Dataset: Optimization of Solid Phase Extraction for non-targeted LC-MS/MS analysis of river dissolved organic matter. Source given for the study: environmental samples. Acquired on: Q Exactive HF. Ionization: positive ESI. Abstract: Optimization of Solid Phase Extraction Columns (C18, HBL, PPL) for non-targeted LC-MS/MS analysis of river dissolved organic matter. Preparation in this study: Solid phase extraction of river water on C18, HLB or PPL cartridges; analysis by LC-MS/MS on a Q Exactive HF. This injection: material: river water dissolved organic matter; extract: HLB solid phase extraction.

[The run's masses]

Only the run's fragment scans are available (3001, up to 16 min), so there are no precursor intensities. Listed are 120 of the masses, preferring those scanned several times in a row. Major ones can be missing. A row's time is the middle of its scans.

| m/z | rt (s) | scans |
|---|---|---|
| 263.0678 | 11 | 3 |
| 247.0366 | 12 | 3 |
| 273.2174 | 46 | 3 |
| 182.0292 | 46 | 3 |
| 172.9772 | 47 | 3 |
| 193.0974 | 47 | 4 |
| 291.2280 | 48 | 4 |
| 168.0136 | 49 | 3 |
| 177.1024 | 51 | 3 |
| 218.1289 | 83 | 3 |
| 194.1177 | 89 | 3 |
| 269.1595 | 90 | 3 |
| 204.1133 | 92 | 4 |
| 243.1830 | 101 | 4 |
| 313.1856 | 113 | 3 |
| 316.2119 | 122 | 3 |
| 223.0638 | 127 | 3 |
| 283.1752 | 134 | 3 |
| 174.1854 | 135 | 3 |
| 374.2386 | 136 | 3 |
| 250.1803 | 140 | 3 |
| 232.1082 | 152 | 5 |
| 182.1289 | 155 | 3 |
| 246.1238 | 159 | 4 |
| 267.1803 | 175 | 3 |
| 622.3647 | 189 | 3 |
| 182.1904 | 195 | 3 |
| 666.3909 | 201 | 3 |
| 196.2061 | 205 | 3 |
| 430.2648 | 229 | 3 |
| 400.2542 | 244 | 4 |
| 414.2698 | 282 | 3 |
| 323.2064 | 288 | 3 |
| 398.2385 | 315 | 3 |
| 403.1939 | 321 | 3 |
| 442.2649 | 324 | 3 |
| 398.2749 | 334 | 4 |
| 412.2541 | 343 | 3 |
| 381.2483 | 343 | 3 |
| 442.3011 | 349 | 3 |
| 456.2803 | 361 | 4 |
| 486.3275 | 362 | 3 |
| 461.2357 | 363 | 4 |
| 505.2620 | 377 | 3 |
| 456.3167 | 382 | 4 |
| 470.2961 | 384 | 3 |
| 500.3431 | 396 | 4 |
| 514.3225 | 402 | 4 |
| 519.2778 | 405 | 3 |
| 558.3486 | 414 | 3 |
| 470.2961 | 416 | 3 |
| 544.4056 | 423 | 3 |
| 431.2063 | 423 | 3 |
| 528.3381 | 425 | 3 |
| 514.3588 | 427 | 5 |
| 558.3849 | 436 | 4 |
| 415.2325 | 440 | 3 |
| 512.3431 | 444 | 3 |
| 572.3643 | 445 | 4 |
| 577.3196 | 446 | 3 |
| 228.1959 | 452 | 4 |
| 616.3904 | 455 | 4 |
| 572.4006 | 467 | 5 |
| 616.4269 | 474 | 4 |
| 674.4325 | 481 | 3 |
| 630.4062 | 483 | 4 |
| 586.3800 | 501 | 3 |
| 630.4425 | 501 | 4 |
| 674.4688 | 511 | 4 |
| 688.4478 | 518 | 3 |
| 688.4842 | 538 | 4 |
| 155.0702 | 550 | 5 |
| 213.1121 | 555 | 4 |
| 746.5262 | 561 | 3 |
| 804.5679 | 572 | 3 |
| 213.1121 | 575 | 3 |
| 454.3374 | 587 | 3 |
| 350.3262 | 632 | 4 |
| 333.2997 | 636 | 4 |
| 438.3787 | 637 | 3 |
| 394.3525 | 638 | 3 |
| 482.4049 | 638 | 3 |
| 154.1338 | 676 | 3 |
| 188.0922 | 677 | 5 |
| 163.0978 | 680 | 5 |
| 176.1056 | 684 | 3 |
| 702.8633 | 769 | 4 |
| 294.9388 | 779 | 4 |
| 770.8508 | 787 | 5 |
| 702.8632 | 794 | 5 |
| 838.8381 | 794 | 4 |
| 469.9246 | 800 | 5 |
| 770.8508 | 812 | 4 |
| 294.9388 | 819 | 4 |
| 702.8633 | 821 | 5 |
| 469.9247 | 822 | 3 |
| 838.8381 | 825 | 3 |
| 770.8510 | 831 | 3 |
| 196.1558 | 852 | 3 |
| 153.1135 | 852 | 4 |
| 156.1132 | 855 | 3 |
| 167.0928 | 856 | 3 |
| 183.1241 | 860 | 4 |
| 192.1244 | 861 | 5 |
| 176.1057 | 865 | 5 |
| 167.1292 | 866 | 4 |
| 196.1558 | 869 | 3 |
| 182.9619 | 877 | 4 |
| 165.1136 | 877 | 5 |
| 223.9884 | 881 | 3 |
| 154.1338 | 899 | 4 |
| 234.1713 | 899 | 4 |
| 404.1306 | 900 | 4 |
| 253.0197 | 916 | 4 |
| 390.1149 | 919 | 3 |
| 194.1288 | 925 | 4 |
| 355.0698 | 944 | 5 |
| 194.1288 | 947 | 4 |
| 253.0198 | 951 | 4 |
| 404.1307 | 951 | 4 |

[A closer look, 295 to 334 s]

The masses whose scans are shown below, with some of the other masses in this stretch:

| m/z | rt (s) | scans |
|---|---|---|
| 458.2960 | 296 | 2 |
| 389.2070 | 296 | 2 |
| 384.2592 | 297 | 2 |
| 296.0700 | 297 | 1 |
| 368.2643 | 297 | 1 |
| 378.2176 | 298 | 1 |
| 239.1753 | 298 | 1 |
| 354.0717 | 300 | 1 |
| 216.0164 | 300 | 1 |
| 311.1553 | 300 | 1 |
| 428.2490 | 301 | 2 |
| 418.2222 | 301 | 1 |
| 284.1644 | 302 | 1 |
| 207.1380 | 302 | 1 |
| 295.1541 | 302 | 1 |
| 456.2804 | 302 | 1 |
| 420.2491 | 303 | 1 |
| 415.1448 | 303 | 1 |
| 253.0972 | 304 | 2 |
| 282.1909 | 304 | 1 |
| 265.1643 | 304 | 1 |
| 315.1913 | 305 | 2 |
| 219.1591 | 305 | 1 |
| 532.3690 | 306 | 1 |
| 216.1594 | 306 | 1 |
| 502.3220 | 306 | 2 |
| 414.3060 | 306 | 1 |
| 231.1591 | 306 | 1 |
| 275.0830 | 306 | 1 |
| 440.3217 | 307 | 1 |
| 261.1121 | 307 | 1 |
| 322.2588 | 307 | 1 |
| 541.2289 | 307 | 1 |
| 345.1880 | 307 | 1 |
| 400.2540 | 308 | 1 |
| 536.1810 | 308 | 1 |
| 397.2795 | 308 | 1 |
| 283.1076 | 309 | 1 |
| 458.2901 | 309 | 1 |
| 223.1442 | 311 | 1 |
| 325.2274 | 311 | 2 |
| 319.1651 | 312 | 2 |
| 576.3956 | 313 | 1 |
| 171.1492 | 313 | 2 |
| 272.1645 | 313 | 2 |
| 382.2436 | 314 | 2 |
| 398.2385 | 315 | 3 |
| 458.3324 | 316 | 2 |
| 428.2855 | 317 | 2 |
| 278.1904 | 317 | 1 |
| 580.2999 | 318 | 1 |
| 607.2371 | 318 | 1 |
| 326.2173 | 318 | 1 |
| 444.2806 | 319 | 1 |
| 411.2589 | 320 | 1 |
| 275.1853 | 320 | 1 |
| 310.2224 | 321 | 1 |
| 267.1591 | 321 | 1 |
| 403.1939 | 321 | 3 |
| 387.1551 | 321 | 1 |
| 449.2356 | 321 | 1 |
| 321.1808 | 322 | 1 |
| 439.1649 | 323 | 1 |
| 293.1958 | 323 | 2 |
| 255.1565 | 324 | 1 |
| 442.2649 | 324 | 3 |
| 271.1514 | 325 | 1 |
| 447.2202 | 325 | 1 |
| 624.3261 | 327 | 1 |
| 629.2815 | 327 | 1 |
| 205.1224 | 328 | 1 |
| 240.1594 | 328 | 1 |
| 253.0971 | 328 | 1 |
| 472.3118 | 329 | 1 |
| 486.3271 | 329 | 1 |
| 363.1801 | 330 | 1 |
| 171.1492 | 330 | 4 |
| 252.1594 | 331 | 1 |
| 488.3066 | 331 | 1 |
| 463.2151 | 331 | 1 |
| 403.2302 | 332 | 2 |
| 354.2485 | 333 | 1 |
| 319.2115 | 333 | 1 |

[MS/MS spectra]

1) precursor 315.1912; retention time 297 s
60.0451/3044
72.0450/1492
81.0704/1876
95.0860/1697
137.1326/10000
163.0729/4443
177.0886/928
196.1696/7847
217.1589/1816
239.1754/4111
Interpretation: Best ion formula, uncertain: C15H27N2O5+. The call may need more than this one scan.
Assigned peaks: m/z 239.1754 C13H23N2O2+ loss of C2H4O3; m/z 196.1696 C12H22NO+; m/z 137.1326 C10H17+; m/z 95.0860 C7H11+; m/z 81.0704 C6H9+; m/z 72.0450 C3H6NO+; m/z 60.0451 C2H6NO+

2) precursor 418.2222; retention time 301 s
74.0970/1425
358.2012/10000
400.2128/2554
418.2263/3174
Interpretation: The ion is C23H32NO6+.
Assigned peaks: m/z 418.2263 C23H32NO6+ (precursor); m/z 400.2128 C23H30NO5+ loss of H2O; m/z 358.2012 C21H28NO4+ loss of C2H4O2; m/z 74.0970 C4H12N+

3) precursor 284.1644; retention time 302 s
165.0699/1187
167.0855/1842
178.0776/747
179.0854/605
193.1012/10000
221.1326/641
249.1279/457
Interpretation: The ion is C18H22NO2+. Likely class: Benzene and substituted derivatives.
Assigned peaks: m/z 249.1279 C18H17O+ loss of H2O + NH3; m/z 221.1326 C17H17+ loss of CH5NO2; m/z 193.1012 C15H13+ loss of C3H9NO2; m/z 179.0854 C14H11+; m/z 167.0855 C13H11+; m/z 165.0699 C13H9+

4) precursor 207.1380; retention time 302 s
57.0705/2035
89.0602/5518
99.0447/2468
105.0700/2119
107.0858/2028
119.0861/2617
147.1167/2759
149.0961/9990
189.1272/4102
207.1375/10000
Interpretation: The ion is C13H19O2+.
Assigned peaks: m/z 207.1375 C13H19O2+ (precursor); m/z 189.1272 C13H17O+ loss of H2O; m/z 149.0961 C10H13O+ loss of C3H6O; m/z 147.1167 C11H15+ loss of C2H4O2; m/z 119.0861 C9H11+ loss of C4H8O2; m/z 107.0858 C8H11+; m/z 105.0700 C8H9+; m/z 99.0447 C5H7O2+; m/z 57.0705 C4H9+
Possible structures for C13H18O2 [M+H]+ (probability): 3,5,5-trimethyl-4-[(E)-3-oxobut-1-enyl]cyclohex-3-en-1-one, CC(=O)C=CC1=C(C)CC(=O)CC1(C)C: 6%; 4-Oxo-b-ionone, CC(=O)C=CC1=C(C)C(=O)CCC1(C)C: 4%; not listed: 90%

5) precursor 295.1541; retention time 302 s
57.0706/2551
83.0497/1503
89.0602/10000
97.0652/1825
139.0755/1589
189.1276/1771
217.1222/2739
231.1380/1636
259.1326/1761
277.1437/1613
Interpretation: Ion C16H23O5+, likely [M+H]+ of C16H22O5; structure open.
Assigned peaks: m/z 277.1437 C16H21O4+ loss of H2O; m/z 259.1326 C16H19O3+ loss of 2 H2O; m/z 231.1380 C15H19O2+ loss of CH2O2 + H2O; m/z 217.1222 C14H17O2+ loss of C2H6O3; m/z 189.1276 C13H17O+; m/z 139.0755 C8H11O2+; m/z 97.0652 C6H9O+; m/z 89.0602 C4H9O2+; m/z 83.0497 C5H7O+; m/z 57.0706 C4H9+

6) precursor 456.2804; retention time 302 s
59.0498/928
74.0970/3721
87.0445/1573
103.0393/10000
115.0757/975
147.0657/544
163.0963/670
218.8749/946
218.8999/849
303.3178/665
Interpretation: Best ion formula, uncertain: C20H42NO10+. Likely class: Carboxylic acids and derivatives.
Assigned peaks: m/z 163.0963 C7H15O4+; m/z 147.0657 C6H11O4+; m/z 115.0757 C6H11O2+; m/z 103.0393 C4H7O3+; m/z 87.0445 C4H7O2+; m/z 59.0498 C3H7O+

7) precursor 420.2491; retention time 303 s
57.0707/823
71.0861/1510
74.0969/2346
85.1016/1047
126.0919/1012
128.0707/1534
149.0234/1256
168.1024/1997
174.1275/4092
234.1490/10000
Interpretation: Best ion formula, uncertain: C22H34N3O5+.
Assigned peaks: m/z 234.1490 C14H20NO2+; m/z 174.1275 C12H16N+; m/z 168.1024 C9H14NO2+; m/z 149.0234 C8H5O3+; m/z 128.0707 C6H10NO2+; m/z 126.0919 C7H12NO+; m/z 85.1016 C6H13+; m/z 74.0969 C4H12N+; m/z 71.0861 C5H11+; m/z 57.0707 C4H9+

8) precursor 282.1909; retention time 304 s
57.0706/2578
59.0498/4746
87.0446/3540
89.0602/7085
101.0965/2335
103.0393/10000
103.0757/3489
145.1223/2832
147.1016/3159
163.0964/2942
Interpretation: Ion C12H28NO6+, likely [M+NH4]+ of C12H24O6; structure open.
Assigned peaks: m/z 163.0964 C7H15O4+; m/z 147.1016 C7H15O3+; m/z 145.1223 C8H17O2+; m/z 103.0757 C5H11O2+; m/z 103.0393 C4H7O3+; m/z 101.0965 C6H13O+; m/z 89.0602 C4H9O2+; m/z 87.0446 C4H7O2+; m/z 59.0498 C3H7O+; m/z 57.0706 C4H9+
Possible structures for C12H24O6 [M+NH4]+ (probability): 2-[2-[2-(2-butoxyethoxy)ethoxy]ethoxy]acetic acid, CCCCOCCOCCOCCOCC(=O)O: 51%; not listed: 49%

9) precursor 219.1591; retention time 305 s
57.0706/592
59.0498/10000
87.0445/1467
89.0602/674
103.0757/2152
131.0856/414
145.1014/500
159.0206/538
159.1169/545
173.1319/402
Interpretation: The ion is C11H23O4+.
Assigned peaks: m/z 131.0856 C10H11+; m/z 103.0757 C5H11O2+; m/z 89.0602 C4H9O2+; m/z 87.0445 C4H7O2+; m/z 59.0498 C3H7O+; m/z 57.0706 C4H9+

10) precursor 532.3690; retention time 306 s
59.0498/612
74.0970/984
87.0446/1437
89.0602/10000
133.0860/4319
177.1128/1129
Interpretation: Ion C24H54NO11+, likely [M+NH4]+ of C24H50O11; structure open.
Assigned peaks: m/z 177.1128 C8H17O4+; m/z 133.0860 C6H13O3+; m/z 89.0602 C4H9O2+; m/z 87.0446 C4H7O2+; m/z 59.0498 C3H7O+
Possible structures for C24H50O11 [M+NH4]+ (probability): CC(CO)OCC(C)OCC(C)OCC(C)OCCOCCOCCOCCOCCOCCO (in silico): 8%; CCCCOCCOCCOCCOCCOCCOCCOCCOCCOCCOCCO: 8%; CCC(C)OCCOCCOCCOCCOCCOCCOCCOCCOCCOCCO: 4%; not listed: 80%

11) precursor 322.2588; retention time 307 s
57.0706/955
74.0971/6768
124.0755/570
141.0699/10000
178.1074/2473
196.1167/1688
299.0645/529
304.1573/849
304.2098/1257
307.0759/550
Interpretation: Best ion formula, uncertain: C16H36NO5+.

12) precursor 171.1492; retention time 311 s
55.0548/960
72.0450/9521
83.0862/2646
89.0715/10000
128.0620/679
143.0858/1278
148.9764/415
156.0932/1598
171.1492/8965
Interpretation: [M+H]+ of C9H18N2O; best candidate, uncertain: 3-Cyclohexyl-1,1-dimethylurea, CN(C)C(=O)NC1CCCCC1.
Assigned peaks: m/z 171.1492 C9H19N2O+ (precursor); m/z 89.0715 C3H9N2O+ loss of C6H10; m/z 83.0862 C6H11+ loss of C3H8N2O; m/z 72.0450 C3H6NO+ loss of C6H13N; m/z 55.0548 C4H7+
Possible structures for C9H18N2O [M+H]+ (probability): 3-Cyclohexyl-1,1-dimethylurea, CN(C)C(=O)NC1CCCCC1: 54%; not listed: 46%

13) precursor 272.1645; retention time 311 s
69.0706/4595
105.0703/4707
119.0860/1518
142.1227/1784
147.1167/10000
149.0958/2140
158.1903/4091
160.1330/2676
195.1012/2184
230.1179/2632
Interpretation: [M+H]+ of C17H21NO2, probably Diphenhydramine-N-oxide, C[N+](C)([O-])CCOC(c1ccccc1)c1ccccc1. This scan alone may not settle the call.
Assigned peaks: m/z 230.1179 C14H16NO2+ loss of C3H6; m/z 149.0958 C10H13O+; m/z 147.1167 C11H15+; m/z 142.1227 C8H16NO+; m/z 119.0860 C9H11+; m/z 105.0703 C8H9+; m/z 69.0706 C5H9+
Possible structures for C17H21NO2 [M+H]+ (probability): Diphenhydramine-N-oxide, C[N+](C)([O-])CCOC(c1ccccc1)c1ccccc1: 85%; not listed: 15%

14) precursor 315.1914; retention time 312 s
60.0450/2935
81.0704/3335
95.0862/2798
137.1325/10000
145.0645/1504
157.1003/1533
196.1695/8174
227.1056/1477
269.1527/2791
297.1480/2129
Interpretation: Ranked ion formulas (unconfirmed): C15H27N2O5+ 0.86. The first would be C15H26N2O5 as [M+H]+. Under C15H27N2O5+: assigned ions: 196.1695 C12H22NO+, 145.0645 C10H9O+, 137.1325 C10H17+, 95.0862 C7H11+, 81.0704 C6H9+, 60.0450 C2H6NO+.

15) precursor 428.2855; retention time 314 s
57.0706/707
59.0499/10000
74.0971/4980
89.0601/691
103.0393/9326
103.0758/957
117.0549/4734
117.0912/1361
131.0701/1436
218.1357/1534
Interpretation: Best ion formula, uncertain: C19H42NO9+.
Assigned peaks: m/z 131.0701 C6H11O3+; m/z 117.0912 C6H13O2+; m/z 117.0549 C5H9O3+; m/z 103.0758 C5H11O2+; m/z 103.0393 C4H7O3+; m/z 89.0601 C4H9O2+; m/z 59.0499 C3H7O+; m/z 57.0706 C4H9+

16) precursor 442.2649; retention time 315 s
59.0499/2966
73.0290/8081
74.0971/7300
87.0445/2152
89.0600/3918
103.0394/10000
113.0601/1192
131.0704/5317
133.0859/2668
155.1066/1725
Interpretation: Best ion formula, uncertain: C19H40NO10+.
Assigned peaks: m/z 155.1066 C9H15O2+; m/z 133.0859 C6H13O3+; m/z 131.0704 C6H11O3+; m/z 113.0601 C6H9O2+; m/z 103.0394 C4H7O3+; m/z 89.0600 C4H9O2+; m/z 87.0445 C4H7O2+; m/z 74.0971 C4H12N+; m/z 73.0290 C3H5O2+; m/z 59.0499 C3H7O+

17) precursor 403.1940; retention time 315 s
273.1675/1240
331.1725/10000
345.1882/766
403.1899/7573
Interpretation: Unassigned.

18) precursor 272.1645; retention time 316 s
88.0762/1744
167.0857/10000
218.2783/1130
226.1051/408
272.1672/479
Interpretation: [M+H]+ of C17H21NO2, probably Diphenhydramine-N-oxide, C[N+](C)([O-])CCOC(c1ccccc1)c1ccccc1.
Assigned peaks: m/z 272.1672 C17H22NO2+ (precursor); m/z 167.0857 C13H11+ from *C(c1ccccc1)c1ccccc1; m/z 88.0762 C4H10NO+ from *CC[N+](C)(C)[O-]
Possible structures for C17H21NO2 [M+H]+ (probability): Diphenhydramine-N-oxide, C[N+](C)([O-])CCOC(c1ccccc1)c1ccccc1: 89%; not listed: 11%

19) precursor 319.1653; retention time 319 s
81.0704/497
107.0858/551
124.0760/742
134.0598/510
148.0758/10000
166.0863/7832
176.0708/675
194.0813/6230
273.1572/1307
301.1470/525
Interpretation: Ion C17H23N2O4+, likely [M+H]+ of C17H22N2O4; structure open.
Assigned peaks: m/z 194.0813 C10H12NO3+; m/z 176.0708 C10H10NO2+; m/z 166.0863 C9H12NO2+; m/z 148.0758 C9H10NO+; m/z 134.0598 C8H8NO+; m/z 124.0760 C7H10NO+; m/z 107.0858 C8H11+; m/z 81.0704 C6H9+

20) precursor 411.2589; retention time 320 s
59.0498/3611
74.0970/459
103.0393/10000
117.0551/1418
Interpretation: The ion is C19H39O9+. Another ion of the same compound would help confirm this.
Assigned peaks: m/z 117.0551 C5H9O3+; m/z 103.0393 C4H7O3+; m/z 59.0498 C3H7O+

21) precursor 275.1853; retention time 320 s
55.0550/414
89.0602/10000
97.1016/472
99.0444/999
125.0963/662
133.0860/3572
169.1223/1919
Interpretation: The ion is C14H27O5+.
Assigned peaks: m/z 169.1223 C10H17O2+; m/z 133.0860 C6H13O3+; m/z 125.0963 C8H13O+; m/z 99.0444 C5H7O2+; m/z 97.1016 C7H13+; m/z 89.0602 C4H9O2+; m/z 55.0550 C4H7+
Possible structures for C14H28O6 [M+H-H2O]+ (probability): O=C(CCCCCCCO)OCCOCCOCCO (in silico): 9%; CCCCCC(O)CC(=O)OCCOCCOCCO (in silico): 4%; not listed: 87%

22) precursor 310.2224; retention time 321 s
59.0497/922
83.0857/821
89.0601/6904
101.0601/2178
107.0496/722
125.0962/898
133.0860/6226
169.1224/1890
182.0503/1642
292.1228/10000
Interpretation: The ion is C14H32NO6+. Another ion of the same compound would help confirm this.
Assigned peaks: m/z 169.1224 C10H17O2+; m/z 133.0860 C6H13O3+; m/z 125.0962 C8H13O+; m/z 107.0496 C7H7O+; m/z 101.0601 C5H9O2+; m/z 89.0601 C4H9O2+; m/z 83.0857 C6H11+; m/z 59.0497 C3H7O+

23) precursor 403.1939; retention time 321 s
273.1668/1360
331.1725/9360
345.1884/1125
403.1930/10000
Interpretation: Ion C17H32NaO9+, likely [M+Na]+ of C17H32O9; structure open. Likely class: Carboxylic acids and derivatives.
Assigned peaks: m/z 403.1930 C17H32NaO9+ (precursor); m/z 345.1884 C15H30NaO7+ loss of C2H2O2; m/z 331.1725 C14H28NaO7+ loss of C3H4O2; m/z 273.1668 C12H26NaO5+
Possible structures for C17H32O9 [M+Na]+ (probability): C=CCOCCOCCOCCOCCOCCOCCOCC(=O)O: 21%; C=COCCOCCOCCOCCOCCOCCOCCC(=O)O: 13%; C=CC(=O)OCCOCCOCCOCCOCCOCCOCCO: 4%; not listed: 62%

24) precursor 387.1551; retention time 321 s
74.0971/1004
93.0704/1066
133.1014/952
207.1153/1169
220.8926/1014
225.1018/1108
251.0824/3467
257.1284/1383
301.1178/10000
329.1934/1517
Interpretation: Mass differences fit C6H10O5 to 225.1018. Small ions: 133.1014 C10H13+, 93.0704 C7H9+.

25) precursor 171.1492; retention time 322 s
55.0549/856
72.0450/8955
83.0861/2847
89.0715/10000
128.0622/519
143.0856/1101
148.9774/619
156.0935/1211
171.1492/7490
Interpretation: [M+H]+ of C9H18N2O; best candidate, uncertain: 3-Cyclohexyl-1,1-dimethylurea, CN(C)C(=O)NC1CCCCC1.
Assigned peaks: m/z 171.1492 C9H19N2O+ (precursor); m/z 89.0715 C3H9N2O+ loss of C6H10; m/z 83.0861 C6H11+ loss of C3H8N2O; m/z 72.0450 C3H6NO+ loss of C6H13N; m/z 55.0549 C4H7+
Possible structures for C9H18N2O [M+H]+ (probability): 3-Cyclohexyl-1,1-dimethylurea, CN(C)C(=O)NC1CCCCC1: 54%; not listed: 46%

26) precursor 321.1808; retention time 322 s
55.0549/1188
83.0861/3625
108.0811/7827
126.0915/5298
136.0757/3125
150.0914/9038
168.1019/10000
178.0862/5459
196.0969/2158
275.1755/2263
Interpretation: Ion C17H25N2O4+, likely [M+H]+ of C17H24N2O4; structure open.
Assigned peaks: m/z 275.1755 C16H23N2O2+ loss of CH2O2; m/z 196.0969 C10H14NO3+; m/z 178.0862 C10H12NO2+; m/z 168.1019 C9H14NO2+; m/z 150.0914 C9H12NO+; m/z 136.0757 C8H10NO+; m/z 126.0915 C7H12NO+; m/z 108.0811 C7H10N+; m/z 83.0861 C6H11+; m/z 55.0549 C4H7+

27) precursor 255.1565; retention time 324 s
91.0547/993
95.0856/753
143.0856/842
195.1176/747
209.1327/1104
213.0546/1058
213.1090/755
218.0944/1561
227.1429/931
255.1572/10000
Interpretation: Mass differences fit C3H6 to 213.1090.

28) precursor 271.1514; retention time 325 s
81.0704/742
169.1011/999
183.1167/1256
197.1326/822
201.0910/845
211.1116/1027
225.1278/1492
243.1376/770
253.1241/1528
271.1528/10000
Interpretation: Small ions: 169.1011 C13H13+, 81.0704 C6H9+.

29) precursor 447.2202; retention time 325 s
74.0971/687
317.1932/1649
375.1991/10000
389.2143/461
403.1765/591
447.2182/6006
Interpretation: Ion C19H36NaO10+, likely [M+Na]+ of C19H36O10; structure open.
Assigned peaks: m/z 447.2182 C19H36NaO10+ (precursor); m/z 389.2143 C17H34NaO8+ loss of C2H2O2; m/z 375.1991 C16H32NaO8+ loss of C3H4O2; m/z 317.1932 C14H30NaO6+
Possible structures for C19H36O10 [M+Na]+ (probability): C=COCCOCCOCCOCCOCCOCCOCCOCCC(=O)O: 28%; not listed: 72%

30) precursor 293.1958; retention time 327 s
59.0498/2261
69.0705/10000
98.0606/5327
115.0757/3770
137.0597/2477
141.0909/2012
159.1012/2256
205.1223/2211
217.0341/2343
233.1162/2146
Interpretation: The ion is C14H29O6+.
Assigned peaks: m/z 205.1223 C13H17O2+; m/z 159.1012 C8H15O3+; m/z 141.0909 C8H13O2+; m/z 137.0597 C8H9O2+; m/z 115.0757 C6H11O2+; m/z 69.0705 C5H9+; m/z 59.0498 C3H7O+

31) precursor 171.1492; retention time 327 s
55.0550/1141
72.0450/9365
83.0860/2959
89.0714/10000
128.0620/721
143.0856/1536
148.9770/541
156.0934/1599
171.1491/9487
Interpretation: [M+H]+ of C9H18N2O; best candidate, uncertain: 3-Cyclohexyl-1,1-dimethylurea, CN(C)C(=O)NC1CCCCC1.
Assigned peaks: m/z 171.1491 C9H19N2O+ (precursor); m/z 89.0714 C3H9N2O+ loss of C6H10; m/z 83.0860 C6H11+ loss of C3H8N2O; m/z 72.0450 C3H6NO+ loss of C6H13N; m/z 55.0550 C4H7+
Possible structures for C9H18N2O [M+H]+ (probability): 3-Cyclohexyl-1,1-dimethylurea, CN(C)C(=O)NC1CCCCC1: 54%; not listed: 46%

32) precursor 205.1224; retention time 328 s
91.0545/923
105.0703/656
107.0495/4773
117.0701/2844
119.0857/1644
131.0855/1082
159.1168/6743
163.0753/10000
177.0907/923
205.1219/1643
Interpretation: The ion is C13H17O2+.
Assigned peaks: m/z 205.1219 C13H17O2+ (precursor); m/z 177.0907 C11H13O2+ loss of C2H4; m/z 163.0753 C10H11O2+ loss of C3H6; m/z 159.1168 C12H15+ loss of CH2O2; m/z 131.0855 C10H11+ loss of C3H6O2; m/z 119.0857 C9H11+ loss of C4H6O2; m/z 117.0701 C9H9+ loss of C4H8O2; m/z 107.0495 C7H7O+ loss of C6H10O; m/z 105.0703 C8H9+; m/z 91.0545 C7H7+

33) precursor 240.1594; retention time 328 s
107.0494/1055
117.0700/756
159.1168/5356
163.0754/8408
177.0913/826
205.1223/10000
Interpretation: [M+NH4]+ of C13H18O3, probably 2-Hydroxyibuprofen, CC(C(=O)O)c1ccc(CC(C)(C)O)cc1. Likely class: Phenylpropanoic acids.
Assigned peaks: m/z 205.1223 C13H17O2+ loss of H2O + NH3; m/z 177.0913 C11H13O2+; m/z 163.0754 C10H11O2+ from *Cc1ccc(C(C)C(=O)O)cc1; m/z 159.1168 C12H15+; m/z 117.0700 C9H9+; m/z 107.0494 C7H7O+
Possible structures for C13H18O3 [M+NH4]+ (probability): 2-Hydroxyibuprofen, CC(C(=O)O)c1ccc(CC(C)(C)O)cc1: 81%; not listed: 19%

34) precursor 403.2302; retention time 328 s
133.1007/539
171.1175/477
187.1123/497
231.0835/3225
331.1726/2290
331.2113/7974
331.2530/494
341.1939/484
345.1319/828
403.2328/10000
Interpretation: Best ion formula, uncertain: C18H36NaO8+.
Assigned peaks: m/z 403.2328 C18H36NaO8+ (precursor); m/z 341.1939 C16H30NaO6+ loss of C2H6O2; m/z 331.2113 C17H31O6+; m/z 331.1726 C14H28NaO7+ loss of C4H8O; m/z 231.0835 C8H16NaO6+; m/z 187.1123 C13H15O+; m/z 171.1175 C13H15+; m/z 133.1007 C10H13+

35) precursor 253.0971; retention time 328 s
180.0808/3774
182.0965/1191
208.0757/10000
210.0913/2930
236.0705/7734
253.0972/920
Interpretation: Ion C15H13N2O2+, likely [M+H]+ of C15H12N2O2; structure open.
Assigned peaks: m/z 253.0972 C15H13N2O2+ (precursor); m/z 236.0705 C15H10NO2+ loss of NH3; m/z 210.0913 C14H12NO+ loss of HNCO; m/z 208.0757 C14H10NO+ loss of CH3NO; m/z 182.0965 C13H12N+ loss of C2HNO2; m/z 180.0808 C13H10N+ loss of C2H3NO2

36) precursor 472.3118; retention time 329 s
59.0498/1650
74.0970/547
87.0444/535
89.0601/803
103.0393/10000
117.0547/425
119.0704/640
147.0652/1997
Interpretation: Ion C21H46NO10+, likely [M+NH4]+ of C21H42O10; structure open.
Assigned peaks: m/z 147.0652 C6H11O4+; m/z 119.0704 C5H11O3+; m/z 117.0547 C5H9O3+; m/z 103.0393 C4H7O3+; m/z 89.0601 C4H9O2+; m/z 87.0444 C4H7O2+; m/z 59.0498 C3H7O+

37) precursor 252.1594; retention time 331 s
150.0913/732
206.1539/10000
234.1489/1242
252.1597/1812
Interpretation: Ion C14H22NO3+, likely [M+H]+ of C14H21NO3; structure open.
Assigned peaks: m/z 252.1597 C14H22NO3+ (precursor); m/z 234.1489 C14H20NO2+ loss of H2O; m/z 206.1539 C13H20NO+ loss of CH2O2; m/z 150.0913 C9H12NO+
Possible structures for C14H21NO3 [M+H]+ (probability): 2-(4-methoxyanilino)heptanoic acid, CCCCCC(Nc1ccc(OC)cc1)C(=O)O: 15%; 2-(4-methoxyanilino)-3-methylhexanoic acid, CCCC(C)C(Nc1ccc(OC)cc1)C(=O)O: 3%; not listed: 82%

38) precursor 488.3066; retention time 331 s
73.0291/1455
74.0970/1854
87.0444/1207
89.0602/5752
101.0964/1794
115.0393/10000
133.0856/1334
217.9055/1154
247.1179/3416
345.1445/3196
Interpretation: Ion C21H46NO11+, likely [M+NH4]+ of C21H42O11; structure open.
Assigned peaks: m/z 247.1179 C11H19O6+; m/z 133.0856 C6H13O3+; m/z 115.0393 C5H7O3+; m/z 101.0964 C6H13O+; m/z 89.0602 C4H9O2+; m/z 87.0444 C4H7O2+; m/z 73.0291 C3H5O2+

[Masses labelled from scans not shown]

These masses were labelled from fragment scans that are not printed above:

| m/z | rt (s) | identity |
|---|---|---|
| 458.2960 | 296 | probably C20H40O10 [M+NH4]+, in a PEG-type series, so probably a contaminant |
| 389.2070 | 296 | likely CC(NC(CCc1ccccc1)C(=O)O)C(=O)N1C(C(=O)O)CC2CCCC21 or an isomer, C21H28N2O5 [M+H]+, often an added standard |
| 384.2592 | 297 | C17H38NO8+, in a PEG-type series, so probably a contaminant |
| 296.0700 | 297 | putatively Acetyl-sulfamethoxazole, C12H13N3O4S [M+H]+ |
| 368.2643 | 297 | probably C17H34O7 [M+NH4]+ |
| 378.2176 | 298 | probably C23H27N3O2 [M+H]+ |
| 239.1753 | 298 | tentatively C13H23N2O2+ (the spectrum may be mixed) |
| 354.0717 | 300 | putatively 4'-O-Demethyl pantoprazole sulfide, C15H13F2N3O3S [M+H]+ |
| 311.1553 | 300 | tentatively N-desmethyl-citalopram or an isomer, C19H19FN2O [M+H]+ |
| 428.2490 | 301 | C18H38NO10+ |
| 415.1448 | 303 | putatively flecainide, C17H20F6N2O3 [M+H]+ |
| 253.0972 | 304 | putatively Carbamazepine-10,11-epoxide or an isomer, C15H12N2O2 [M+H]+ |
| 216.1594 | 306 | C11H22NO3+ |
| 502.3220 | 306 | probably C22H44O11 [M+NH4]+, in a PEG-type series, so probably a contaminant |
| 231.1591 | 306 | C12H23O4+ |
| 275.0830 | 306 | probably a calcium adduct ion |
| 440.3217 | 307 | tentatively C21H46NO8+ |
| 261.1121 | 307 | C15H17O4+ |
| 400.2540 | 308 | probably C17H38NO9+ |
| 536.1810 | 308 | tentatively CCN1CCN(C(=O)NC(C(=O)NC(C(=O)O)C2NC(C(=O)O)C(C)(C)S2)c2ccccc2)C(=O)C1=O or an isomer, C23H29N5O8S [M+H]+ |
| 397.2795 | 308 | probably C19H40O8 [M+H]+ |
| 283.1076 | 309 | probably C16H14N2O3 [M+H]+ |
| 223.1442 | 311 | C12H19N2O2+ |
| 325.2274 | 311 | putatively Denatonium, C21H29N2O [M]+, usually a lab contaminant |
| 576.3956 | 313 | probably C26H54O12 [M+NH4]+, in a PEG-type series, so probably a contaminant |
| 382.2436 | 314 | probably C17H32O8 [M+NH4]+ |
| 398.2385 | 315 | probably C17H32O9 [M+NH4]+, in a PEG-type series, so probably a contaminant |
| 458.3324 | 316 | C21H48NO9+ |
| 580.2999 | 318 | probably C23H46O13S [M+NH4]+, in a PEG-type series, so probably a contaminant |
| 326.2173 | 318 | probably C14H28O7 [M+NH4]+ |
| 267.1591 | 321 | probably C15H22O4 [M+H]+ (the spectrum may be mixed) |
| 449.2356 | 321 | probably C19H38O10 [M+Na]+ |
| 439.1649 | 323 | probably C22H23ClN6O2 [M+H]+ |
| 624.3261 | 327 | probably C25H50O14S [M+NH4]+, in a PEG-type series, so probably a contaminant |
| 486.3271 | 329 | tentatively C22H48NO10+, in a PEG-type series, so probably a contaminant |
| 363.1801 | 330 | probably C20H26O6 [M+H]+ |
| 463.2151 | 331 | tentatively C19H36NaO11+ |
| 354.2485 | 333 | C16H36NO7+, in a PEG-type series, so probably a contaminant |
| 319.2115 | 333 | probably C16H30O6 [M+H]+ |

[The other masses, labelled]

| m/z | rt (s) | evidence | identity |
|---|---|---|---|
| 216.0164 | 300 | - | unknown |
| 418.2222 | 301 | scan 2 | C23H32NO6+ |
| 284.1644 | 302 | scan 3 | C18H22NO2+ |
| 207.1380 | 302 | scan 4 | C13H19O2+ |
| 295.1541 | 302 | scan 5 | probably C16H22O5 [M+H]+ |
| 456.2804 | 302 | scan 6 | tentatively C20H42NO10+ |
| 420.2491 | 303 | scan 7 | tentatively C22H34N3O5+ |
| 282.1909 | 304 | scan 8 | probably C12H24O6 [M+NH4]+ |
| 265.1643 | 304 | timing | probably [M+H]+ of the molecule that gives 282.1909 (C12H24O6) |
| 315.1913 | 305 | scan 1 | tentatively C15H27N2O5+ |
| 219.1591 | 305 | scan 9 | C11H23O4+ |
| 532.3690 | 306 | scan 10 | probably C24H50O11 [M+NH4]+, in a PEG-type series, so probably a contaminant |
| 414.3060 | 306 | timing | probably [M+NH4]+ of the molecule that gives 397.2795 (C19H40O8) |
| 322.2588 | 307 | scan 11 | tentatively C16H36NO5+ |
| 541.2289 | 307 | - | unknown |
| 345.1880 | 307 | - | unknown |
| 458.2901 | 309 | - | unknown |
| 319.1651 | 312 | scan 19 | probably C17H22N2O4 [M+H]+ |
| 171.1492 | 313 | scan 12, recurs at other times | tentatively 3-Cyclohexyl-1,1-dimethylurea, C9H18N2O [M+H]+ (perhaps background, or a peak's tail) |
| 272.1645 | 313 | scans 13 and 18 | likely Diphenhydramine-N-oxide, C17H21NO2 [M+H]+ |
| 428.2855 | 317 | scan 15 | tentatively C19H42NO9+, in a PEG-type series, so probably a contaminant |
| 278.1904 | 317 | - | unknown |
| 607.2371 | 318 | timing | probably [M+2Na-H]+ of the molecule that gives 580.2999 (C23H46O13S), in a PEG-type series, so probably a contaminant |
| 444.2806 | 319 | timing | probably [M+NH4]+ of the molecule that gives 449.2356 (C19H38O10) |
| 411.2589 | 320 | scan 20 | probably C19H39O9+ |
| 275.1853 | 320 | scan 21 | C14H27O5+ |
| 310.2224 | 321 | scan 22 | probably C14H32NO6+, in a PEG-type series, so probably a contaminant |
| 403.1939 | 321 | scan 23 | probably C17H32O9 [M+Na]+ |
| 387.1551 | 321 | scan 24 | unknown |
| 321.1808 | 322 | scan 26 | probably C17H24N2O4 [M+H]+ |
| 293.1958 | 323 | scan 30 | C14H29O6+ |
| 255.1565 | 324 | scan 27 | unknown |
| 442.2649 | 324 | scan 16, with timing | probably [M+NH4]+ of the molecule that gives 447.2202 (C19H36O10) |
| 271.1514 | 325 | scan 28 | unknown |
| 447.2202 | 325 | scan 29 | probably C19H36O10 [M+Na]+ |
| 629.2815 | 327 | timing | probably [M+Na]+ of the molecule that gives 624.3261 (C25H50O14S), in a PEG-type series, so probably a contaminant |
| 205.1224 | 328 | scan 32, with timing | probably [M+H-H2O]+ of the molecule that gives 240.1594 (likely 2-Hydroxyibuprofen) |
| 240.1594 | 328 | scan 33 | likely 2-Hydroxyibuprofen, C13H18O3 [M+NH4]+ |
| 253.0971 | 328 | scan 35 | probably C15H12N2O2 [M+H]+ |
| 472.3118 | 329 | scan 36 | probably C21H42O10 [M+NH4]+, in a PEG-type series, so probably a contaminant |
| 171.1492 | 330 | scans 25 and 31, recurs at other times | tentatively 3-Cyclohexyl-1,1-dimethylurea, C9H18N2O [M+H]+ (perhaps background, or a peak's tail) |
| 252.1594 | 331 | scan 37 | probably C14H21NO3 [M+H]+ |
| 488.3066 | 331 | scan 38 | probably C21H42O11 [M+NH4]+ |
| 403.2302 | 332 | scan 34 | tentatively C18H36NaO8+ |

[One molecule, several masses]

- At 304 s, 2 masses probably come from one molecule, C12H24O6: 282.1909 [M+NH4]+ and 265.1643 [M+H]+.
- At 308 s, 2 masses probably come from one molecule, C19H40O8: 397.2795 [M+H]+ and 414.3060 [M+NH4]+.
- At 318 s, 2 masses probably come from one molecule, C23H46O13S, in a PEG-type series, so probably a contaminant: 580.2999 [M+NH4]+ and 607.2371 [M+2Na-H]+.
- At 321 s, 2 masses probably come from one molecule, C19H38O10: 449.2356 [M+Na]+ and 444.2806 [M+NH4]+.
- At 325 s, 2 masses probably come from one molecule, C19H36O10: 447.2202 [M+Na]+ and 442.2649 [M+NH4]+.
- At 327 s, 2 masses probably come from one molecule, C25H50O14S, in a PEG-type series, so probably a contaminant: 624.3261 [M+NH4]+ and 629.2815 [M+Na]+.
- At 328 s, 2 masses probably come from one molecule, likely 2-Hydroxyibuprofen (C13H18O3): 240.1594 [M+NH4]+ and 205.1224 [M+H-H2O]+.